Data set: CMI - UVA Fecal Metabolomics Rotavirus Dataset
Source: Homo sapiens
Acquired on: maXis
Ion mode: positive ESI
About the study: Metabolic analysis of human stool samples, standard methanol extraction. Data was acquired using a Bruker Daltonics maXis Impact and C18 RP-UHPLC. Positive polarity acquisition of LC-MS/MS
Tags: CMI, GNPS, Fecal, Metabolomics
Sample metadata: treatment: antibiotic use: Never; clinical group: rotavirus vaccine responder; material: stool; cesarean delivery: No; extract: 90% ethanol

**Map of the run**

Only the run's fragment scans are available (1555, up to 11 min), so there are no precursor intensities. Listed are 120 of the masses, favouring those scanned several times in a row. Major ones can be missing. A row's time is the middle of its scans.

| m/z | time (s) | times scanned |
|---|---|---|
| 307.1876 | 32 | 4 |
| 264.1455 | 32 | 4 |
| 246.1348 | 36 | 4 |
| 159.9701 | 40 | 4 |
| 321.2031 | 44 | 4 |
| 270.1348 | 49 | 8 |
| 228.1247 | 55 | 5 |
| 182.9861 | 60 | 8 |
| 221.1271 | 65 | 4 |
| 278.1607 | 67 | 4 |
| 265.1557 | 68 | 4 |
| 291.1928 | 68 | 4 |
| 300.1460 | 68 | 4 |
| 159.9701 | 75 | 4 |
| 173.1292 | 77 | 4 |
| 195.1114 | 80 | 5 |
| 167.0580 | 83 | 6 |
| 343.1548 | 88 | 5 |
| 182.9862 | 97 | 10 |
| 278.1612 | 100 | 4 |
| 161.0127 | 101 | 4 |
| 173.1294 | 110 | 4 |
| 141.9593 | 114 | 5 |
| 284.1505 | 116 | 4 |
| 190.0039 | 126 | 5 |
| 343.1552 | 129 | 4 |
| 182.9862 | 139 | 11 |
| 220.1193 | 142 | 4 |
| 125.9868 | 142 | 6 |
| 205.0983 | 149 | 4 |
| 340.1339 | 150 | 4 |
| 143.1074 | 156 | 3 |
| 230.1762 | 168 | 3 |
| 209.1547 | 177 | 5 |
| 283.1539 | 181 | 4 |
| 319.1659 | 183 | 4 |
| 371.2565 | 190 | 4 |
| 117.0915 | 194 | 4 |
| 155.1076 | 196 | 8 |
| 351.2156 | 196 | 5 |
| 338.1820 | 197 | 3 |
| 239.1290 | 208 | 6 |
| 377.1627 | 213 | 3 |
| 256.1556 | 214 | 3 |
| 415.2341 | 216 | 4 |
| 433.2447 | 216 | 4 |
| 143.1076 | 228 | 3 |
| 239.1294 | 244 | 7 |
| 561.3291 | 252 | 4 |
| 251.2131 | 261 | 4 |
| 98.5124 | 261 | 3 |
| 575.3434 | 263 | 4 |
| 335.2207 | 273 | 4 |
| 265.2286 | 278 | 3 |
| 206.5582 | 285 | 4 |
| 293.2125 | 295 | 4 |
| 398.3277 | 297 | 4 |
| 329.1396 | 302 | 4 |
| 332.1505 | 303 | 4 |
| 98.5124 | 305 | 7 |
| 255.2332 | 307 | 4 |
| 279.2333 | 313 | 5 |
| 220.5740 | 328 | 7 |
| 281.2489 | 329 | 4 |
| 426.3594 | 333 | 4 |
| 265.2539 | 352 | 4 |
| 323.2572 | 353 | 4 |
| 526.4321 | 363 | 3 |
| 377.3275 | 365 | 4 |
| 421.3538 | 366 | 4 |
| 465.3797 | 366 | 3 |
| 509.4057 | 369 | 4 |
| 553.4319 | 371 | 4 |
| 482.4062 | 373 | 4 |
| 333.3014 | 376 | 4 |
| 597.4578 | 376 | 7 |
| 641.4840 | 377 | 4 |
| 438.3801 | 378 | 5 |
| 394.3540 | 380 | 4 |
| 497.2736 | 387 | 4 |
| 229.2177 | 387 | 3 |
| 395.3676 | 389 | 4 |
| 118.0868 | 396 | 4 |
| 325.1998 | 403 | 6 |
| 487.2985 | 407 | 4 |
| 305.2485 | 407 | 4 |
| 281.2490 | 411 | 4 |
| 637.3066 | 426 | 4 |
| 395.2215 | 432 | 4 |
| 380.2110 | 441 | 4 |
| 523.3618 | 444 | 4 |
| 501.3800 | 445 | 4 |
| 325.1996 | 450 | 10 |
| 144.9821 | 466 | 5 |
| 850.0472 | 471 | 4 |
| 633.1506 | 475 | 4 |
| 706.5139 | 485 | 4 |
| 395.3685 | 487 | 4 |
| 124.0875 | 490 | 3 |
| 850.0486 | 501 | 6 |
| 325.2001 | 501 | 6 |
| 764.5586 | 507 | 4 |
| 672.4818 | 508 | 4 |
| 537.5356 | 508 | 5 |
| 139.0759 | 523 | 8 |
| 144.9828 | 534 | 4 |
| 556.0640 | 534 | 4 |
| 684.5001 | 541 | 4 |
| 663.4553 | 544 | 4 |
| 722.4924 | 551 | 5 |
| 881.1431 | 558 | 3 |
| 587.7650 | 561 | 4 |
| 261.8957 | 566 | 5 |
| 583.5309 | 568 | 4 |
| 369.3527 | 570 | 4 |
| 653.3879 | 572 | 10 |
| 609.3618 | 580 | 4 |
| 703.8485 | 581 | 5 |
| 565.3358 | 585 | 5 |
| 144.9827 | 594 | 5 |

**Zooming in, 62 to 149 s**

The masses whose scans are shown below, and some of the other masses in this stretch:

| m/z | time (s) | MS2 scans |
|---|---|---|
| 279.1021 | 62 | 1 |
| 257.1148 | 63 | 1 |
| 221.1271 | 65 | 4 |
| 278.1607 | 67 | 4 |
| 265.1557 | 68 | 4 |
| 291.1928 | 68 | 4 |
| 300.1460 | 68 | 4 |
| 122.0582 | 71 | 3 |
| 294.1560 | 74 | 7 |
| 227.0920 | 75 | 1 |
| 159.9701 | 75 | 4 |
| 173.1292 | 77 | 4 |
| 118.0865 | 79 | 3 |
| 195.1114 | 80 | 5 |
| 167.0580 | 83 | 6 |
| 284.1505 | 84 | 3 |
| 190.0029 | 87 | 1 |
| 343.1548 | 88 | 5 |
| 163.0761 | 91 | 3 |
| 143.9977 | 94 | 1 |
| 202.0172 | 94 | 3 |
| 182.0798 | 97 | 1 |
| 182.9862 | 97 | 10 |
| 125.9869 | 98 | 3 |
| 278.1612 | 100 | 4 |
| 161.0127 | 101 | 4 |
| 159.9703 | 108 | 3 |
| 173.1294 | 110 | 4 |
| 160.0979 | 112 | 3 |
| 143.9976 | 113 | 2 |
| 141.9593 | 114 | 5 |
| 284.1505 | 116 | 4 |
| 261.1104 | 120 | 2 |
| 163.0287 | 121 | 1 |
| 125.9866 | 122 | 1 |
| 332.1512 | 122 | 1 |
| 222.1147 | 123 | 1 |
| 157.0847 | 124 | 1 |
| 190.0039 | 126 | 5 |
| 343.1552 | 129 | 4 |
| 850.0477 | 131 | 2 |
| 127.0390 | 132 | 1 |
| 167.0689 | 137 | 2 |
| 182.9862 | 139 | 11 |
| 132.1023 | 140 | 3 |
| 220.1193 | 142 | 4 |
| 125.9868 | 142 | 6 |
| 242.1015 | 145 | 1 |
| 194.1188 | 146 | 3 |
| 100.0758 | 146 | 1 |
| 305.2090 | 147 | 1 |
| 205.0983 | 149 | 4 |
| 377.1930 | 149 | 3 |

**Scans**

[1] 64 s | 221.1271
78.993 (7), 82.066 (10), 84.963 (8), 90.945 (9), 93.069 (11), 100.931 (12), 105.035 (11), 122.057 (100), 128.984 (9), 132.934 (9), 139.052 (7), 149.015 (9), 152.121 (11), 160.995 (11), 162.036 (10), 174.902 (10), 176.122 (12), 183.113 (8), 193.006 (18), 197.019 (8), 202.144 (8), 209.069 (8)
Tentative composition C10H18N2NaO2+. This spectrum alone may not be enough to confirm it.
Fragment ions:
- 82.066 = C5H8N+
- 122.057 = C5H9NNaO+
- 183.113 = C9H15N2O2+

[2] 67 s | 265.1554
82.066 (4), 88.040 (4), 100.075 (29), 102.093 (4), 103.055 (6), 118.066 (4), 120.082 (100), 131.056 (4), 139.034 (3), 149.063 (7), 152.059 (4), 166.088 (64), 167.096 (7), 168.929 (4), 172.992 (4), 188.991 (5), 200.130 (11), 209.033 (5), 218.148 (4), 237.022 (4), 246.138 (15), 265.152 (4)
[M+H]+ of C14H20N2O3; a weak lead is 2-(5-aminopentanoylamino)-3-phenylpropanoic acid, NCCCCC(=O)NC(Cc1ccccc1)C(=O)O or something close to it. Likely class: Carboxylic acids and derivatives.
Fragment ions:
- 88.040 = C3H6NO2+
- 100.075 = C5H10NO+
- 103.055 = C8H7+
- 120.082 = C8H10N+
- 246.138 = C14H18N2O2+•
Ranked candidates for C14H20N2O3 [M+H]+:
- 2-(5-aminopentanoylamino)-3-phenylpropanoic acid, NCCCCC(=O)NC(Cc1ccccc1)C(=O)O (23%)
- 2-(4-aminopentanoylamino)-3-phenylpropanoic acid, CC(N)CCC(=O)NC(Cc1ccccc1)C(=O)O (11%)
- 2-[(4-amino-2-methylbutanoyl)amino]-3-phenylpropanoic acid, CC(CCN)C(=O)NC(Cc1ccccc1)C(=O)O (4%)
- something else (62%)

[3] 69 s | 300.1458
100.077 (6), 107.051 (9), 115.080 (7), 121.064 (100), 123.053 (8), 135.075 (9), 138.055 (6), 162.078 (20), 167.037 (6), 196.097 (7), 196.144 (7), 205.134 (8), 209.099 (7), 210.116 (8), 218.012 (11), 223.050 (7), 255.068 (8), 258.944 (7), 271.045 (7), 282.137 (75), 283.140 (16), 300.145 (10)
Tentative composition C14H22NO6+.

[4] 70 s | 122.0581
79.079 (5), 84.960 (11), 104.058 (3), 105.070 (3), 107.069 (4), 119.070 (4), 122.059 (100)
Tentative composition C5H9NNaO+. Another ion of the same compound would help confirm this.

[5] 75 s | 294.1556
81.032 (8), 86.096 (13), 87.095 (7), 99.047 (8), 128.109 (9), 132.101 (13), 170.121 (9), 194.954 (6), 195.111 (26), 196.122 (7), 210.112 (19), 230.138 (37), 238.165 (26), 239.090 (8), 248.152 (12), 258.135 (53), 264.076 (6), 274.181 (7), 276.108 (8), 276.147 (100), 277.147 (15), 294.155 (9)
Ion C12H24NO7+, likely [M+H]+ of C12H23NO7; structure open.

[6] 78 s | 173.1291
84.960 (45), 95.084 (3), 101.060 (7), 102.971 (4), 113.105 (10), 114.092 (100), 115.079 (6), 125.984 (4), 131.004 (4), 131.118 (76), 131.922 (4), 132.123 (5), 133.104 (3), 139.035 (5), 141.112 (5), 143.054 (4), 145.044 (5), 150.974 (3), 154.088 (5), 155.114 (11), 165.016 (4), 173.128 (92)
Ion C8H17N2O2+, likely [M+H]+ of C8H16N2O2; structure open. A better scan would help confirm this.
Fragment ions:
- 101.060 = C5H9O2+
- 114.092 = C6H12NO+
- 131.118 = C6H15N2O+
- 173.128 = C8H17N2O2+ (precursor)

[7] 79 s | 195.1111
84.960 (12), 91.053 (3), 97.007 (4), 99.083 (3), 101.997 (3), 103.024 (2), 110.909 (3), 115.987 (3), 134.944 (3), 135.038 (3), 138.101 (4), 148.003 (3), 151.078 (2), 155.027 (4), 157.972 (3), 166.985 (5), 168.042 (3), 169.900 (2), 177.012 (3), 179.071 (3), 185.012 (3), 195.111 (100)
Comes out with scan 6, and the two masses fit one molecule, C8H16N2O2, as [M+H]+ there and [M+Na]+ here. That would make the ion C8H16N2NaO2+.

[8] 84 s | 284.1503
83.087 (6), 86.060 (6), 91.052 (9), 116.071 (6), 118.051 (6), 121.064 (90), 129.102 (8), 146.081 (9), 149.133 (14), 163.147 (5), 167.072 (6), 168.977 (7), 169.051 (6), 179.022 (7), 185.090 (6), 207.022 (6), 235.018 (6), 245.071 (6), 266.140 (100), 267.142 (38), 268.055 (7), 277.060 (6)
Tentative composition C14H22NO5+.

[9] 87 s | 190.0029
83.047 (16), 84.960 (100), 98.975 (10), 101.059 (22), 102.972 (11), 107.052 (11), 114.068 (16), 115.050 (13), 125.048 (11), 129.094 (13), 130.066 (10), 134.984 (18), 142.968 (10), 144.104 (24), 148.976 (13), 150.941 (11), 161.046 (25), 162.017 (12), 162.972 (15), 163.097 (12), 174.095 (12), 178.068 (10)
Formula: undetermined. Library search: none.

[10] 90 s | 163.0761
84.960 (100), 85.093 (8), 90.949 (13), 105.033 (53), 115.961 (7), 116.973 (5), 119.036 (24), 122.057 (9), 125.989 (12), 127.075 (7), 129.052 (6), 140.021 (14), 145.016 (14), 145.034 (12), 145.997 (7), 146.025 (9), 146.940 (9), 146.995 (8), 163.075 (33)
The ion is C10H11O2+. A better scan would help confirm this. Much of the strong signal is not assigned to this ion.

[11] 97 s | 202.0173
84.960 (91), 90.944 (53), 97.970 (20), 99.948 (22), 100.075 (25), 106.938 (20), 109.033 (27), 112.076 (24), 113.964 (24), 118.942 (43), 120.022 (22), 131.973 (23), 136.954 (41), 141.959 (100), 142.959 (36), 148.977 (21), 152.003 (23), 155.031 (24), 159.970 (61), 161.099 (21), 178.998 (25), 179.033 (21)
Neutral losses: C3H6 to 159.970. Formula: undetermined. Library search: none.

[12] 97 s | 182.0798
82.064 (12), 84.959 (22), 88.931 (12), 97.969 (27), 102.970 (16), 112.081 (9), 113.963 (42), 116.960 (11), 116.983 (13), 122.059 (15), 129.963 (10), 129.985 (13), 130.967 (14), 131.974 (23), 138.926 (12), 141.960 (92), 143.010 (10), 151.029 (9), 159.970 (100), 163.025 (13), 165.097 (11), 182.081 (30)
Likely inorganic or metal-containing ion. A better scan would help confirm this.

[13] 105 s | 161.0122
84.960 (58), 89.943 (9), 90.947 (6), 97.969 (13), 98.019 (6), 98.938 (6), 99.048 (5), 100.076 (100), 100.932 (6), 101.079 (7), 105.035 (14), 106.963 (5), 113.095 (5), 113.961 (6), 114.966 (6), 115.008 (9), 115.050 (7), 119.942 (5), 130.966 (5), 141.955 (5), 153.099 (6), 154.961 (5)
Likely inorganic or metal-containing ion.

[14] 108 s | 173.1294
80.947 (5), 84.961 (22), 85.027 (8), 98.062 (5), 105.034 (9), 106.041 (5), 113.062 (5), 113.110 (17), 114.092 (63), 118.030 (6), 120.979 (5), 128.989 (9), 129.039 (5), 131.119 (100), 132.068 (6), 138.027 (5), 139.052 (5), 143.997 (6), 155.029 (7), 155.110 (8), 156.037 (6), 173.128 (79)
Ion C8H17N2O2+, likely [M+H]+ of C8H16N2O2; structure open. Likely class: Carboxylic acids and derivatives.
Fragment ions:
- 114.092 = C6H12NO+
- 131.119 = C6H15N2O+
- 173.128 = C8H17N2O2+ (precursor)

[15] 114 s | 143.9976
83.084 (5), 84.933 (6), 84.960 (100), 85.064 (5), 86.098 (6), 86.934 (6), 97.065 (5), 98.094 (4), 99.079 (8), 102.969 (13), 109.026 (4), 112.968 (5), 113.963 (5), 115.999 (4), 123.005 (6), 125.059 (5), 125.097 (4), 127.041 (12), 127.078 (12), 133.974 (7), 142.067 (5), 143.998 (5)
Likely inorganic or metal-containing ion. A better scan would help confirm this.

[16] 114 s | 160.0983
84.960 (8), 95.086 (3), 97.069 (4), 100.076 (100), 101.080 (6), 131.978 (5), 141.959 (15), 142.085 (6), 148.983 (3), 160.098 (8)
Ion C7H14NO3+, likely [M+H]+ of C7H13NO3; structure open. A better scan would help confirm this.
Fragment ions:
- 100.076 = C5H10NO+
- 160.098 = C7H14NO3+ (precursor)
Ranked candidates for C7H13NO3 [M+H]+:
- C2:0 N-Acyl 5-aminovaleric acid, CC(=O)NCCCCC(=O)O (21%)
- something else (79%)

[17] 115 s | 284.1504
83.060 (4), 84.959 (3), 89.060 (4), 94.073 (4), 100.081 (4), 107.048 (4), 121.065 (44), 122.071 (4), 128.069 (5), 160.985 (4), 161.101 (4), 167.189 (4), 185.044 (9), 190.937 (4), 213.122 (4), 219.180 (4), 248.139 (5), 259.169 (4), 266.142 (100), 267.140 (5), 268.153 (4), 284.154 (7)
The ion is C14H22NO5+. A better scan would help confirm this.

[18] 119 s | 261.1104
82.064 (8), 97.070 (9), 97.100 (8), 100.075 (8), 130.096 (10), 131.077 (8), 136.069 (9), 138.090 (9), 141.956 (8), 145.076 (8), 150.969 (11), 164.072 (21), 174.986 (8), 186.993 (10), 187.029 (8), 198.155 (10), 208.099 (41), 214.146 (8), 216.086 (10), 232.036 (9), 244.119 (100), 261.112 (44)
Fragments with one fitting formula: 145.076 C9H9N2+. Formula: undetermined. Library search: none.

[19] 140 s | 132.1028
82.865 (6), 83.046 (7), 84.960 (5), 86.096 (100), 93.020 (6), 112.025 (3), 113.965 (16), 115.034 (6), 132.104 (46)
The ion is C6H14NO2+. A better scan would help confirm this.

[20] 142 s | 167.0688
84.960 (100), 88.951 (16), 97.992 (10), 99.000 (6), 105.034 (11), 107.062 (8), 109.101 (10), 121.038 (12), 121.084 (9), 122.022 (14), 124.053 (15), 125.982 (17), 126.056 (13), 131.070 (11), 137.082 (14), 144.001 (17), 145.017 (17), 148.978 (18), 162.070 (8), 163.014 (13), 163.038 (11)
Fragments with one fitting formula: 126.056 C6H8NO2+. Formula: undetermined. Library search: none.

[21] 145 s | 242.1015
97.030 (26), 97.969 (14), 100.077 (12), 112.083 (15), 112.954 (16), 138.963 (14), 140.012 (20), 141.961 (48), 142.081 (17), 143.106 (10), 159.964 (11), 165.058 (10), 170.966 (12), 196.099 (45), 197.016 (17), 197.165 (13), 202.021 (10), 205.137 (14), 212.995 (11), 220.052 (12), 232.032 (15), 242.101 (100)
The ion is C9H17NNaO5+. Another ion of the same compound would help confirm this.

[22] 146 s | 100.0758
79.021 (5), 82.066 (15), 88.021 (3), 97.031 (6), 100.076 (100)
Tentative composition C5H10NO+. Another ion of the same compound would help confirm this.
Fragment ions:
- 82.066 = C5H8N+
- 100.076 = C5H10NO+ (precursor)

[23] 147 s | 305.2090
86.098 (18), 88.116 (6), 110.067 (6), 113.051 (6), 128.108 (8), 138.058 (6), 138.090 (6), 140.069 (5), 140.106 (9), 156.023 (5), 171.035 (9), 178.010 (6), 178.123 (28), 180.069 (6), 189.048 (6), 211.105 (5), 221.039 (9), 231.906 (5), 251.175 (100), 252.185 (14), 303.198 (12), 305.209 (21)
Fragments with one fitting formula: 128.108 C7H14NO+. Formula: undetermined. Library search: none.

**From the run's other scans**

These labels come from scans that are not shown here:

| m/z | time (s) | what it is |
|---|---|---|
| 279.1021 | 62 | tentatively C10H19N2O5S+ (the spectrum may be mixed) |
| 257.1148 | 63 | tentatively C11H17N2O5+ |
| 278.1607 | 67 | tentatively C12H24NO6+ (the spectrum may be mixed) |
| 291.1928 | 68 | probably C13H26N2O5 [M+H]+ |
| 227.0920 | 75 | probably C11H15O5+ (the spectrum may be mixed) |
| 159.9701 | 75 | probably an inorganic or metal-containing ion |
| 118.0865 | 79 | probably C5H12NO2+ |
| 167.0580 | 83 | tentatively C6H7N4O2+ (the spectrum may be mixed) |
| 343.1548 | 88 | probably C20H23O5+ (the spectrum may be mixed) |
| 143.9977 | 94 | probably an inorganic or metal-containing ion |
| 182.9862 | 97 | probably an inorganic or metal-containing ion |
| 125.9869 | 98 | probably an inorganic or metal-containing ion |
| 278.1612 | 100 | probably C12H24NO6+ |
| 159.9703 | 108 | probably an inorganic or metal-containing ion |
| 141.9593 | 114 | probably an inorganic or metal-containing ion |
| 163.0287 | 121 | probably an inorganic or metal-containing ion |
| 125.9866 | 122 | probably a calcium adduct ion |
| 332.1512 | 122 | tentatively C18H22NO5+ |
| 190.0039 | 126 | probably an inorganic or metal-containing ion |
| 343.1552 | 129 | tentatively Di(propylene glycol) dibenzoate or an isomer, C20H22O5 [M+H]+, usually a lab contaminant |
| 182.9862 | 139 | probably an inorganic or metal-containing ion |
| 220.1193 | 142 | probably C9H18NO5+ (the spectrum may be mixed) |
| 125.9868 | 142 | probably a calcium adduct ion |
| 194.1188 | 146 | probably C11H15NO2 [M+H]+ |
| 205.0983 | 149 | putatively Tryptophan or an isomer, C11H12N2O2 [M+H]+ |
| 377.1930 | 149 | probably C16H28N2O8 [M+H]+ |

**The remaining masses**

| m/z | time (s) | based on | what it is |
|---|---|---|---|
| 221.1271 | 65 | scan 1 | tentatively C10H18N2NaO2+ |
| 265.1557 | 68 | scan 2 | tentatively 2-(5-aminopentanoylamino)-3-phenylpropanoic acid or an isomer, C14H20N2O3 [M+H]+ |
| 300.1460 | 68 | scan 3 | tentatively C14H22NO6+ |
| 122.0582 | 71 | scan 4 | tentatively C5H9NNaO+ |
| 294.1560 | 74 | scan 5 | probably C12H23NO7 [M+H]+ |
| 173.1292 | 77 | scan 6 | probably C8H16N2O2 [M+H]+ |
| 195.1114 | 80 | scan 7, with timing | probably [M+Na]+ of the molecule that gives 173.1292 (C8H16N2O2) |
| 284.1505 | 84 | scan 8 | tentatively C14H22NO5+ |
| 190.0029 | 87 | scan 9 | unassigned |
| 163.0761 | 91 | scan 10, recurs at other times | probably C10H11O2+ (the spectrum may be mixed) (perhaps background, or a peak's tail) |
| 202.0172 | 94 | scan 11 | unassigned |
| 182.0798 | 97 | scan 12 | probably an inorganic or metal-containing ion |
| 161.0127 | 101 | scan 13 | probably an inorganic or metal-containing ion |
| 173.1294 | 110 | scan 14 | probably C8H16N2O2 [M+H]+ |
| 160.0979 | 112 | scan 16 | probably C7H13NO3 [M+H]+ |
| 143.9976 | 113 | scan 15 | probably an inorganic or metal-containing ion |
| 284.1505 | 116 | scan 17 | probably C14H22NO5+ |
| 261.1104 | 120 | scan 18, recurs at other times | unassigned (perhaps background, or a peak's tail) |
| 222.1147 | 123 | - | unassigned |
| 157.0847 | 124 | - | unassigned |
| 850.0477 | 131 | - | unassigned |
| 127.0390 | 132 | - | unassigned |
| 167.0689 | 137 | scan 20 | unassigned |
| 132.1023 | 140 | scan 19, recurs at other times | probably C6H14NO2+ (perhaps background, or a peak's tail) |
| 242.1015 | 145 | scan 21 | probably C9H17NNaO5+ |
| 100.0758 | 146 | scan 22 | tentatively C5H10NO+ |
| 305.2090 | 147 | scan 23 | unassigned |

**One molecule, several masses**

- At 77 s, 2 masses probably come from one molecule, C8H16N2O2: 173.1292 [M+H]+ and 195.1114 [M+Na]+.